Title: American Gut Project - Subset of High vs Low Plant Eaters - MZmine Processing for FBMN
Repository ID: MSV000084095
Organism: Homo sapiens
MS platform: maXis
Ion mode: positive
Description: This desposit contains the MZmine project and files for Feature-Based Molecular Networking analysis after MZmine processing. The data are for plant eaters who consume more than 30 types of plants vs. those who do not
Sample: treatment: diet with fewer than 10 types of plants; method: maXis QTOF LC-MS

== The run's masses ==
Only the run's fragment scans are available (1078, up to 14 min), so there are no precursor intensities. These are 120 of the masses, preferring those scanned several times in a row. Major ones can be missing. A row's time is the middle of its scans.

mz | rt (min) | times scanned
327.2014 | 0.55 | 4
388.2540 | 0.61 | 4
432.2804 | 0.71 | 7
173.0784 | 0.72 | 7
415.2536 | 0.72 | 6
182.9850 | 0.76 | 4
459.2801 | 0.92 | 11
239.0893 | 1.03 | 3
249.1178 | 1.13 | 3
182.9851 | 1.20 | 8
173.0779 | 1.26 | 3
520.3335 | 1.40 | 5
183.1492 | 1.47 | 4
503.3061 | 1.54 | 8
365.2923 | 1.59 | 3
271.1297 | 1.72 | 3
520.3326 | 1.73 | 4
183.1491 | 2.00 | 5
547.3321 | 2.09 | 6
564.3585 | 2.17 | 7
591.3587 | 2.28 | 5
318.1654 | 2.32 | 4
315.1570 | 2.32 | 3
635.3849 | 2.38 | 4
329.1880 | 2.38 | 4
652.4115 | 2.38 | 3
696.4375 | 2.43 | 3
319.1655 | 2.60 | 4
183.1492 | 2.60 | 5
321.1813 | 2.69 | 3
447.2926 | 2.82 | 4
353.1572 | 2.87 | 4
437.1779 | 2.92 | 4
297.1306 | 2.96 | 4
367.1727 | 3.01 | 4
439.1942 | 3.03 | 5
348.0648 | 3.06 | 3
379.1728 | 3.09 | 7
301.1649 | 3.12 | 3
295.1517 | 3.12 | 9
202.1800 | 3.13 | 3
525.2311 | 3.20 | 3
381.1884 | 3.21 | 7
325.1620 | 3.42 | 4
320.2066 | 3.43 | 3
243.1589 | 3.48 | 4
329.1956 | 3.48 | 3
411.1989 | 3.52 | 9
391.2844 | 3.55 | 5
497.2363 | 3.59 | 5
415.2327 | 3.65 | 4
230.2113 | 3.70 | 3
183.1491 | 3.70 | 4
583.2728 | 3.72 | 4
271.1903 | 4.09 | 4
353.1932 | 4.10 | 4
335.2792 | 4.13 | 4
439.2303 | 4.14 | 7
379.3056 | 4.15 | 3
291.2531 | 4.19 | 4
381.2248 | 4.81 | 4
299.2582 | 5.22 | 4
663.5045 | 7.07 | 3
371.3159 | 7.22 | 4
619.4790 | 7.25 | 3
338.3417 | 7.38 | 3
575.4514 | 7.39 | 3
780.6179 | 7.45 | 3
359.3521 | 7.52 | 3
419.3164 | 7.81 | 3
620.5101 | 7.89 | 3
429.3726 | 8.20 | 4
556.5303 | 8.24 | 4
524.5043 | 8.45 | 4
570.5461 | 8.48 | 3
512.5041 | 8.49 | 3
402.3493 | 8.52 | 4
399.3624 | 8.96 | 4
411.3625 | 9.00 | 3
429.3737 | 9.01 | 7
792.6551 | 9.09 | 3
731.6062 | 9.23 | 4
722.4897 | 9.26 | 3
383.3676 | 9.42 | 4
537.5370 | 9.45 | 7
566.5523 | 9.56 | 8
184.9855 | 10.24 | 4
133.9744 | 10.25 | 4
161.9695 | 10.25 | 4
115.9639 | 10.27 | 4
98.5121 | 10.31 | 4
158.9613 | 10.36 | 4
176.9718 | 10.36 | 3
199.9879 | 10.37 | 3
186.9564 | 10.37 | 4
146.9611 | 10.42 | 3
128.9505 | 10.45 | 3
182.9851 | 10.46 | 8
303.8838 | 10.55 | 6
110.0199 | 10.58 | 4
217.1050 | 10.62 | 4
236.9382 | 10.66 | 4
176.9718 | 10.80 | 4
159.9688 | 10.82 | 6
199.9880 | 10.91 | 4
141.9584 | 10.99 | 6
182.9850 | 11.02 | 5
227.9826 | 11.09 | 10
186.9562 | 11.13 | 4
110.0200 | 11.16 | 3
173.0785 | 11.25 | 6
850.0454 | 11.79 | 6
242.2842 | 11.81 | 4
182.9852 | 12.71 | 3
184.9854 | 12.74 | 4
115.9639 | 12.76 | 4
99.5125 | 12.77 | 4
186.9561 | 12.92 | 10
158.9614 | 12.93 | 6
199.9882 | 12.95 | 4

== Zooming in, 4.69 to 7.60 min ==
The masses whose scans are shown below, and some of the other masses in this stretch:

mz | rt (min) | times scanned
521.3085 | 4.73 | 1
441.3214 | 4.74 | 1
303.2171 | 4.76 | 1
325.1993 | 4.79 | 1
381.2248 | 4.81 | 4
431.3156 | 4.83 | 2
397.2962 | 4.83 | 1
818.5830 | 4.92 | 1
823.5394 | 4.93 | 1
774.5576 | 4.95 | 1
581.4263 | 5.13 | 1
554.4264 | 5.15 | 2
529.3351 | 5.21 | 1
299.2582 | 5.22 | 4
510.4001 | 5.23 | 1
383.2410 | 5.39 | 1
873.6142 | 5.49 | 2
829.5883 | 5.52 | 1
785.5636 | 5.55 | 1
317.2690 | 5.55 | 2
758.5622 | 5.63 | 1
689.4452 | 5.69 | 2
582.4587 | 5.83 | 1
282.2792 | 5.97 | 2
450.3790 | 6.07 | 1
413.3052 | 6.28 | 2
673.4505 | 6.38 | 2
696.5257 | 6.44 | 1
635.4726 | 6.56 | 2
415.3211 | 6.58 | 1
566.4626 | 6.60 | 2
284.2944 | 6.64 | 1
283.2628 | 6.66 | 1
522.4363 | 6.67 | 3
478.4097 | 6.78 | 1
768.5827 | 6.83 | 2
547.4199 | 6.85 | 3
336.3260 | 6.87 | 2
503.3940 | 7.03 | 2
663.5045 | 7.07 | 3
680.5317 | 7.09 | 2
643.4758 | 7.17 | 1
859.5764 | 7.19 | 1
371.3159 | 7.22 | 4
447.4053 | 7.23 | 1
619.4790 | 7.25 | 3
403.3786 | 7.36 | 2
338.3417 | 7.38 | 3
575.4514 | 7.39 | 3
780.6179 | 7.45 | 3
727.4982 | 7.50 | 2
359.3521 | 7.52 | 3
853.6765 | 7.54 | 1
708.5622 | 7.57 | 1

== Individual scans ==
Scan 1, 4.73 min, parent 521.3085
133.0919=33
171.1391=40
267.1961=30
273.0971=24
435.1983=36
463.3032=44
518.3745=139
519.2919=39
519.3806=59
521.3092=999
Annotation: Best ion formula, uncertain: C27H46NaO8+.

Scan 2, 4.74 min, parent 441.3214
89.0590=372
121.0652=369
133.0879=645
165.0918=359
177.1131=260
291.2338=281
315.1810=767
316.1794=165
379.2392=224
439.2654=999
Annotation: Ion formula C25H45O6+; adduct and structure open. This scan alone may not settle the call.

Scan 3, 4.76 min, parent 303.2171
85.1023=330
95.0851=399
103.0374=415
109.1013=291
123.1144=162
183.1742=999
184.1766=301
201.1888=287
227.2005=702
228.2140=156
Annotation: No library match. No confident formula. By mass alone: 109.1013 C8H13+, 95.0851 C7H11+.

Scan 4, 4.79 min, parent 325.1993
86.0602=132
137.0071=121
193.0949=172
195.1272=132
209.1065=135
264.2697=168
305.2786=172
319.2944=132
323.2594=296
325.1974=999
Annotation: Ion formula C16H30NaO5+; adduct and structure open. Another ion of the same compound would help confirm this. Some main peaks are unassigned, so the spectrum may be mixed.

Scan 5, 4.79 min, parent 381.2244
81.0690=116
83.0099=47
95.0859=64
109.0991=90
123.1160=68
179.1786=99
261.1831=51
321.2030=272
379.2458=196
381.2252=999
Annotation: Best ion formula, uncertain: C19H34NaO6+. Confidence 0.81.
Fragment ions: 381.2252 precursor | 321.2030 C17H30NaO4+ (C2H4O2 lost) | 179.1786 C13H23+ | 123.1160 C9H15+ | 95.0859 C7H11+ | 83.0099 C2H4NaO2+ | 81.0690 C6H9+

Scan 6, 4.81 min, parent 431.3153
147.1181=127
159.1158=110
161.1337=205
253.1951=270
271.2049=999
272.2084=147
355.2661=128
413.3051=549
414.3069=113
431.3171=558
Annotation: Ion C27H43O4+, likely [M+H]+ of C27H42O4; structure open. Confidence 0.96.
Fragment ions: 431.3171 precursor | 413.3051 C27H41O3+ (H2O lost) | 271.2049 C19H27O+ (C8H16O3 lost) | 253.1951 C19H25+ (C8H18O4 lost) | 159.1158 C12H15+

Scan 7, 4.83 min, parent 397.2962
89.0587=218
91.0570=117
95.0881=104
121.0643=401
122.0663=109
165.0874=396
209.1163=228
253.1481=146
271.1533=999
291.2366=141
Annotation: Ion C23H41O5+, likely [M+H]+ of C23H40O5; structure open. This scan alone may not settle the call. Confidence 0.73.
Fragment ions: 271.1533 C14H23O5+ (C9H18 lost) | 209.1163 C12H17O3+ (C11H24O2 lost) | 121.0643 C8H9O+

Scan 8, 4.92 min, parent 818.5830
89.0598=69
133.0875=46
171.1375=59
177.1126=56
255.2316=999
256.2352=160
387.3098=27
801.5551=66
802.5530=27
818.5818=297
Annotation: Likely CCCCCCCCCCCCCC(=O)OCCOCCOCCOCCOCCOCCOCCOCCOCCOCCOCCOCCOCCO or a close isomer (C40H80O15, [M+NH4]+). Confidence 0.78. Class: Fatty Acyls.
Fragment ions: 801.5551 C40H81O15+ (NH3 lost) | 255.2316 C16H31O2+ | 177.1126 C8H17O4+ | 171.1375 C10H19O2+ | 89.0598 C4H9O2+

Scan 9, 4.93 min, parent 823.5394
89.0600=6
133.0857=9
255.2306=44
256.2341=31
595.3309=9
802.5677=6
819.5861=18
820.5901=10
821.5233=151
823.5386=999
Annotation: Appears at about the same time as scan 8, and the two masses fit one molecule, C40H80O15, as [M+NH4]+ there and [M+Na]+ here. That would make the ion C40H80NaO15+.

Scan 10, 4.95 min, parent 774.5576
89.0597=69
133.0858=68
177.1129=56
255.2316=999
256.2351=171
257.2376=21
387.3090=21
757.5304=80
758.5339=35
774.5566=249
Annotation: Likely CCCCCCCCCCCCCC(=O)OCCOCCOCCOCCOCCOCCOCCOCCOCCOCCOCCOCCO or a close isomer (C38H76O14, [M+NH4]+). Confidence 0.71.
Fragment ions: 774.5566 precursor | 757.5304 C38H77O14+ (NH3 lost) | 255.2316 C16H31O2+ | 177.1129 C8H17O4+ | 133.0858 C6H13O3+ | 89.0597 C4H9O2+

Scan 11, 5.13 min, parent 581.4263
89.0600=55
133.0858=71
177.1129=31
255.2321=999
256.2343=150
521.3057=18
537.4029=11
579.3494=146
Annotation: [M+H]+ of C30H60O10; a weak lead is CCCCCCCCCCCCCC(=O)OCCOCCOCCOCCOCCOCCOCCOCCO or something close to it. Confidence 0.68.
Fragment ions: 255.2321 C16H31O2+ | 133.0858 C6H13O3+ | 89.0600 C4H9O2+

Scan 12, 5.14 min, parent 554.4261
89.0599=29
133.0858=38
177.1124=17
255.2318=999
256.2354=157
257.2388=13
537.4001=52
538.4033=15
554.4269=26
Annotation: Likely CCCCCCCCCCCCCC(=O)OCCOCCOCCOCCOCCOCCOCCO or a close isomer (C28H56O9, [M+NH4]+). Confidence 0.74.
Fragment ions: 554.4269 precursor | 537.4001 C28H57O9+ (NH3 lost) | 255.2318 C16H31O2+

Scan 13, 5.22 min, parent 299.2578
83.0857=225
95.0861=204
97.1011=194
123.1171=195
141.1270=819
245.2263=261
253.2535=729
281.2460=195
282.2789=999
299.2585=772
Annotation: Ion C18H35O3+, likely [M+H]+ of C18H34O3; structure open. Confidence 0.92.
Possible structures for C18H34O3 [M+H]+ (probability): 0.08 FA 18:1+1O, CCCCCCCCC1OC1CCCCCCCC(=O)O | 0.05 10-Oxooctadecanoic acid, CCCCCCCCC(=O)CCCCCCCCC(=O)O | 0.87 not listed
Fragment ions: 299.2585 precursor | 281.2460 C18H33O2+ (H2O lost) | 253.2535 C17H33O+ (CH2O2 lost) | 245.2263 C18H29+ (3 H2O lost) | 141.1270 C9H17O+ (C9H18O2 lost) | 123.1171 C9H15+ (C9H20O3 lost) | 97.1011 C7H13+ | 95.0861 C7H11+ | 83.0857 C6H11+

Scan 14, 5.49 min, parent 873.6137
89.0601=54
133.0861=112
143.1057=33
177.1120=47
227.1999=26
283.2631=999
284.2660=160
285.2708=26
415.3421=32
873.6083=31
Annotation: [M+H]+ of C44H88O16; a weak lead is CCCCCCCCCCCCCCCC(=O)OCCOCCOCCOCCOCCOCCOCCOCCOCCOCCOCCOCCOCCOCCO or something close to it. Confidence 0.61.
Fragment ions: 873.6083 precursor | 283.2631 C18H35O2+ | 177.1120 C8H17O4+ | 133.0861 C6H13O3+ | 89.0601 C4H9O2+

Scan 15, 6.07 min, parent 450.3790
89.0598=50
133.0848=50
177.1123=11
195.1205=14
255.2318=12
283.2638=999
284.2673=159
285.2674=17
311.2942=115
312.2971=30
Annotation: Ion formula C24H52NO6+; adduct and structure open. Some main peaks are unassigned, so the spectrum may be mixed.

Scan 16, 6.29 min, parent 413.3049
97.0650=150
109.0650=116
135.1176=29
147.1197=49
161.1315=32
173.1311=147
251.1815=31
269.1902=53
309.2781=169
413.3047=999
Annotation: Ion C27H41O3+, likely [M+H]+ of C27H40O3; structure open. Confidence 0.76.
Possible structures for C27H40O3 [M+H]+ (probability): 0.12 spirost-4-en-3-one, CC1CCC2(OC1)OC1CC3C4CCC5=CC(=O)CCC5(C)C4CCC3(C)C1C2C | 0.04 Testosterone cypionate, CC12CCC(=O)C=C1CCC1C2CCC2(C)C(OC(=O)CCC3CCCC3)CCC12 | 0.84 not listed
Fragment ions: 413.3047 precursor | 309.2781 C20H37O2+ (C7H4O lost) | 269.1902 C19H25O+ (C8H16O2 lost) | 161.1315 C12H17+ | 135.1176 C10H15+ | 109.0650 C7H9O+ | 97.0650 C6H9O+

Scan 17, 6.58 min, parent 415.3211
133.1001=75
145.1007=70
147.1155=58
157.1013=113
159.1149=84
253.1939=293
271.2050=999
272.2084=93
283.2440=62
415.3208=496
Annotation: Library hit: diosgenin; C27H42O3; [M+H]+; CC1CCC2(OC1)OC1CC3C4CC=C5CC(O)CCC5(C)C4CCC3(C)C1C2C. A positional isomer or stereoisomer could give the same spectrum.
Fragment ions: 415.3208 precursor | 271.2050 C19H27O+ (C8H16O2 lost) | 253.1939 C19H25+ (C8H18O3 lost) | 157.1013 C12H13+ | 145.1007 C11H13+ | 133.1001 C10H13+

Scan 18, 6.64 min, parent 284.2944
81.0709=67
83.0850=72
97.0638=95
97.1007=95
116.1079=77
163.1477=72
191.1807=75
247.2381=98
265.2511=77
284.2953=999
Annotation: Best ion formula, uncertain: C18H38NO+.

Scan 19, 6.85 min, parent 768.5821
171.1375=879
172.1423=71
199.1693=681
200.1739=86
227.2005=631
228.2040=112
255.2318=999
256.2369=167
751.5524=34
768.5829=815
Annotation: Ion C40H82NO12+, likely [M+NH4]+ of C40H78O12; structure open. Confidence 0.97.
Possible structures for C40H78O12 [M+NH4]+ (probability): 0.44 CCCCCCCCCCCC(=O)OCCOCCOCCOCCOCCOCCOCCOCCOCCOC(=O)CCCCCCCCC | 0.08 CCCCCCCCCCCCCC(=O)OCCOCCOCCOCCOCCOCCOCCOCCOCCOC(=O)CCCCCCC (in silico) | 0.48 not listed
Fragment ions: 768.5829 precursor | 255.2318 C16H31O2+ | 227.2005 C14H27O2+ | 199.1693 C12H23O2+ | 171.1375 C10H19O2+

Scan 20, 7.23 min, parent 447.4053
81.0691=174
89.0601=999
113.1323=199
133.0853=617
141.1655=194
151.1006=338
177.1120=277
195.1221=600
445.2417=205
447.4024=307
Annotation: Ion C26H55O5+, likely [M+H]+ of C26H54O5; structure open. Confidence 0.90.
Possible structures for C26H54O5 [M+H]+ (probability): 0.49 2-[2-[2-(2-octadecoxyethoxy)ethoxy]ethoxy]ethanol, CCCCCCCCCCCCCCCCCCOCCOCCOCCOCCO | 0.51 not listed
Fragment ions: 447.4024 precursor | 195.1221 C8H19O5+ | 113.1323 C8H17+ | 81.0691 C6H9+

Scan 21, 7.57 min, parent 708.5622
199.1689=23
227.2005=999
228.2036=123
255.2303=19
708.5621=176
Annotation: Ion C38H78NO10+, likely [M+NH4]+ of C38H74O10; structure open. Confidence 0.95.
Possible structures for C38H74O10 [M+NH4]+ (probability): 0.48 CCCCCCCCCCCC(=O)OCCOCCOCCOCCOCCOCCOCCOC(=O)CCCCCCCCCCC | 0.52 not listed
Fragment ions: 708.5621 precursor | 227.2005 C14H27O2+

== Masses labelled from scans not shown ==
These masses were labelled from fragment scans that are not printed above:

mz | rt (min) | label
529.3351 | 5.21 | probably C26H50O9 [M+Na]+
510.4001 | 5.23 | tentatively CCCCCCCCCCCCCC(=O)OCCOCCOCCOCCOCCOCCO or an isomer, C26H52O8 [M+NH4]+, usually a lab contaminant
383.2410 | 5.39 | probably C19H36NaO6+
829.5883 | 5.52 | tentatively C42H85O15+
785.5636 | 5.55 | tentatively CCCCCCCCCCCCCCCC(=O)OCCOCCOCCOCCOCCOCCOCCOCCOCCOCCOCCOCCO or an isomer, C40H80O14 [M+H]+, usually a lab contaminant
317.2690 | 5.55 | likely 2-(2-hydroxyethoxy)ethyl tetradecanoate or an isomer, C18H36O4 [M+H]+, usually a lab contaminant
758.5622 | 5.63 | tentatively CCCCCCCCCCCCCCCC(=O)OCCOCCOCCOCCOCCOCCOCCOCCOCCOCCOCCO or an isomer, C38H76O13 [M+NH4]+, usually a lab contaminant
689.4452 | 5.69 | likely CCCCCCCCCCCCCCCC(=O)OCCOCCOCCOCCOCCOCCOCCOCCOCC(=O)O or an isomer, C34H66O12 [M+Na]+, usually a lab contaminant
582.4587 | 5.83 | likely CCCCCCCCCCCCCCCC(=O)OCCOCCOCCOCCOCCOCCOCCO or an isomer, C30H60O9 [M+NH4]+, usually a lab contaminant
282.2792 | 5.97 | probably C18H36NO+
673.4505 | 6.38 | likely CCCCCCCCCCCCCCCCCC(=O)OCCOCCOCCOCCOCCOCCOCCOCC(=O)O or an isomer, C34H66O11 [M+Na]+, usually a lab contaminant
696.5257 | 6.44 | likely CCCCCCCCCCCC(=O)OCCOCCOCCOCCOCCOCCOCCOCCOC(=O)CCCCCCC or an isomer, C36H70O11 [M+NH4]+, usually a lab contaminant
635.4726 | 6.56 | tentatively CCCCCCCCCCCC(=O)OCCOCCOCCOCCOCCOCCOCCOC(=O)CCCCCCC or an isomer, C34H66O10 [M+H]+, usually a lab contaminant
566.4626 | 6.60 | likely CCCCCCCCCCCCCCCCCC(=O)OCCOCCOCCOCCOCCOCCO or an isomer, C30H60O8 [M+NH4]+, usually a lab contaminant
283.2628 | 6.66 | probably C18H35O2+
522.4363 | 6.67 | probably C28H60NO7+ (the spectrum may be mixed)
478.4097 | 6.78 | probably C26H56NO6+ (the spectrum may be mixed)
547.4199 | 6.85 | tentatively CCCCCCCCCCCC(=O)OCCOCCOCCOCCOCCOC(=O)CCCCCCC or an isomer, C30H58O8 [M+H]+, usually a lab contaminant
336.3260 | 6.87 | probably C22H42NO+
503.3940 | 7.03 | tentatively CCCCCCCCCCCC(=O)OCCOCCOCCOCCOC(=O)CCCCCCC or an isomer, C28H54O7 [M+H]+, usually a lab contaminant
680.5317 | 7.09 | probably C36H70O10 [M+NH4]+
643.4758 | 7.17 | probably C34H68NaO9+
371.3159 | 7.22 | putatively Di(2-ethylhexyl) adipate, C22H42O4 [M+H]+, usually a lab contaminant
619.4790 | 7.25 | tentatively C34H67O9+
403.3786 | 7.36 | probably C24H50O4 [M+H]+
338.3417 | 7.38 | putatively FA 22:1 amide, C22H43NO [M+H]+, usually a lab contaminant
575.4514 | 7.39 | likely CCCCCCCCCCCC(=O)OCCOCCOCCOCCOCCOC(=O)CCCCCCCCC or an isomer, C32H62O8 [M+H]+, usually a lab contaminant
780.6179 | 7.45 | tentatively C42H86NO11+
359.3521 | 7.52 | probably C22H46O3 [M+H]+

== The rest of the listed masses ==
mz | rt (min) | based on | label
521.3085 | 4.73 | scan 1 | tentatively C27H46NaO8+
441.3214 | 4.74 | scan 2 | probably C25H45O6+
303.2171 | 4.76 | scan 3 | unlabelled
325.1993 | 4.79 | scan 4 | probably C16H30NaO5+ (the spectrum may be mixed)
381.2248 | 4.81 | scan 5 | tentatively C19H34NaO6+
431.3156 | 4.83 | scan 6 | probably C27H42O4 [M+H]+
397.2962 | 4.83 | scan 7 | probably C23H40O5 [M+H]+
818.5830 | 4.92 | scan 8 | likely CCCCCCCCCCCCCC(=O)OCCOCCOCCOCCOCCOCCOCCOCCOCCOCCOCCOCCOCCO or an isomer, C40H80O15 [M+NH4]+, usually a lab contaminant
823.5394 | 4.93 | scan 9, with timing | probably [M+Na]+ of the molecule that gives 818.5830 (C40H80O15), usually a lab contaminant
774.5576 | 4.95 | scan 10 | likely CCCCCCCCCCCCCC(=O)OCCOCCOCCOCCOCCOCCOCCOCCOCCOCCOCCOCCO or an isomer, C38H76O14 [M+NH4]+, usually a lab contaminant
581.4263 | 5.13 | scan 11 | tentatively CCCCCCCCCCCCCC(=O)OCCOCCOCCOCCOCCOCCOCCOCCO or an isomer, C30H60O10 [M+H]+, usually a lab contaminant
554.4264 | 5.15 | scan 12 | likely CCCCCCCCCCCCCC(=O)OCCOCCOCCOCCOCCOCCOCCO or an isomer, C28H56O9 [M+NH4]+, usually a lab contaminant
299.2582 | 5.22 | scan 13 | probably C18H34O3 [M+H]+
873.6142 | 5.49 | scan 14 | tentatively CCCCCCCCCCCCCCCC(=O)OCCOCCOCCOCCOCCOCCOCCOCCOCCOCCOCCOCCOCCOCCO or an isomer, C44H88O16 [M+H]+, usually a lab contaminant
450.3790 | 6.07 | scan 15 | probably C24H52NO6+ (the spectrum may be mixed)
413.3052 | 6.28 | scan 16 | probably C27H40O3 [M+H]+
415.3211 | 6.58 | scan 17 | putatively diosgenin, C27H42O3 [M+H]+
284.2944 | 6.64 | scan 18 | tentatively C18H38NO+
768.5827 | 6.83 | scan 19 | probably C40H78O12 [M+NH4]+
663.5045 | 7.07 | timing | probably [M+H]+ of the molecule that gives 680.5317 (C36H70O10)
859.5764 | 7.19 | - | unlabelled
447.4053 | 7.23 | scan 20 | probably C26H54O5 [M+H]+
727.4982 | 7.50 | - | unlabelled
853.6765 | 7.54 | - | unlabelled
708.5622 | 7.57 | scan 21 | probably C38H74O10 [M+NH4]+

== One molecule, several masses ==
- At 4.92 min, 2 masses probably come from one molecule, likely CCCCCCCCCCCCCC(=O)OCCOCCOCCOCCOCCOCCOCCOCCOCCOCCOCCOCCOCCO or an isomer (C40H80O15), usually a lab contaminant: 818.5830 [M+NH4]+ and 823.5394 [M+Na]+.
- At 7.09 min, 2 masses probably come from one molecule, C36H70O10: 680.5317 [M+NH4]+ and 663.5045 [M+H]+.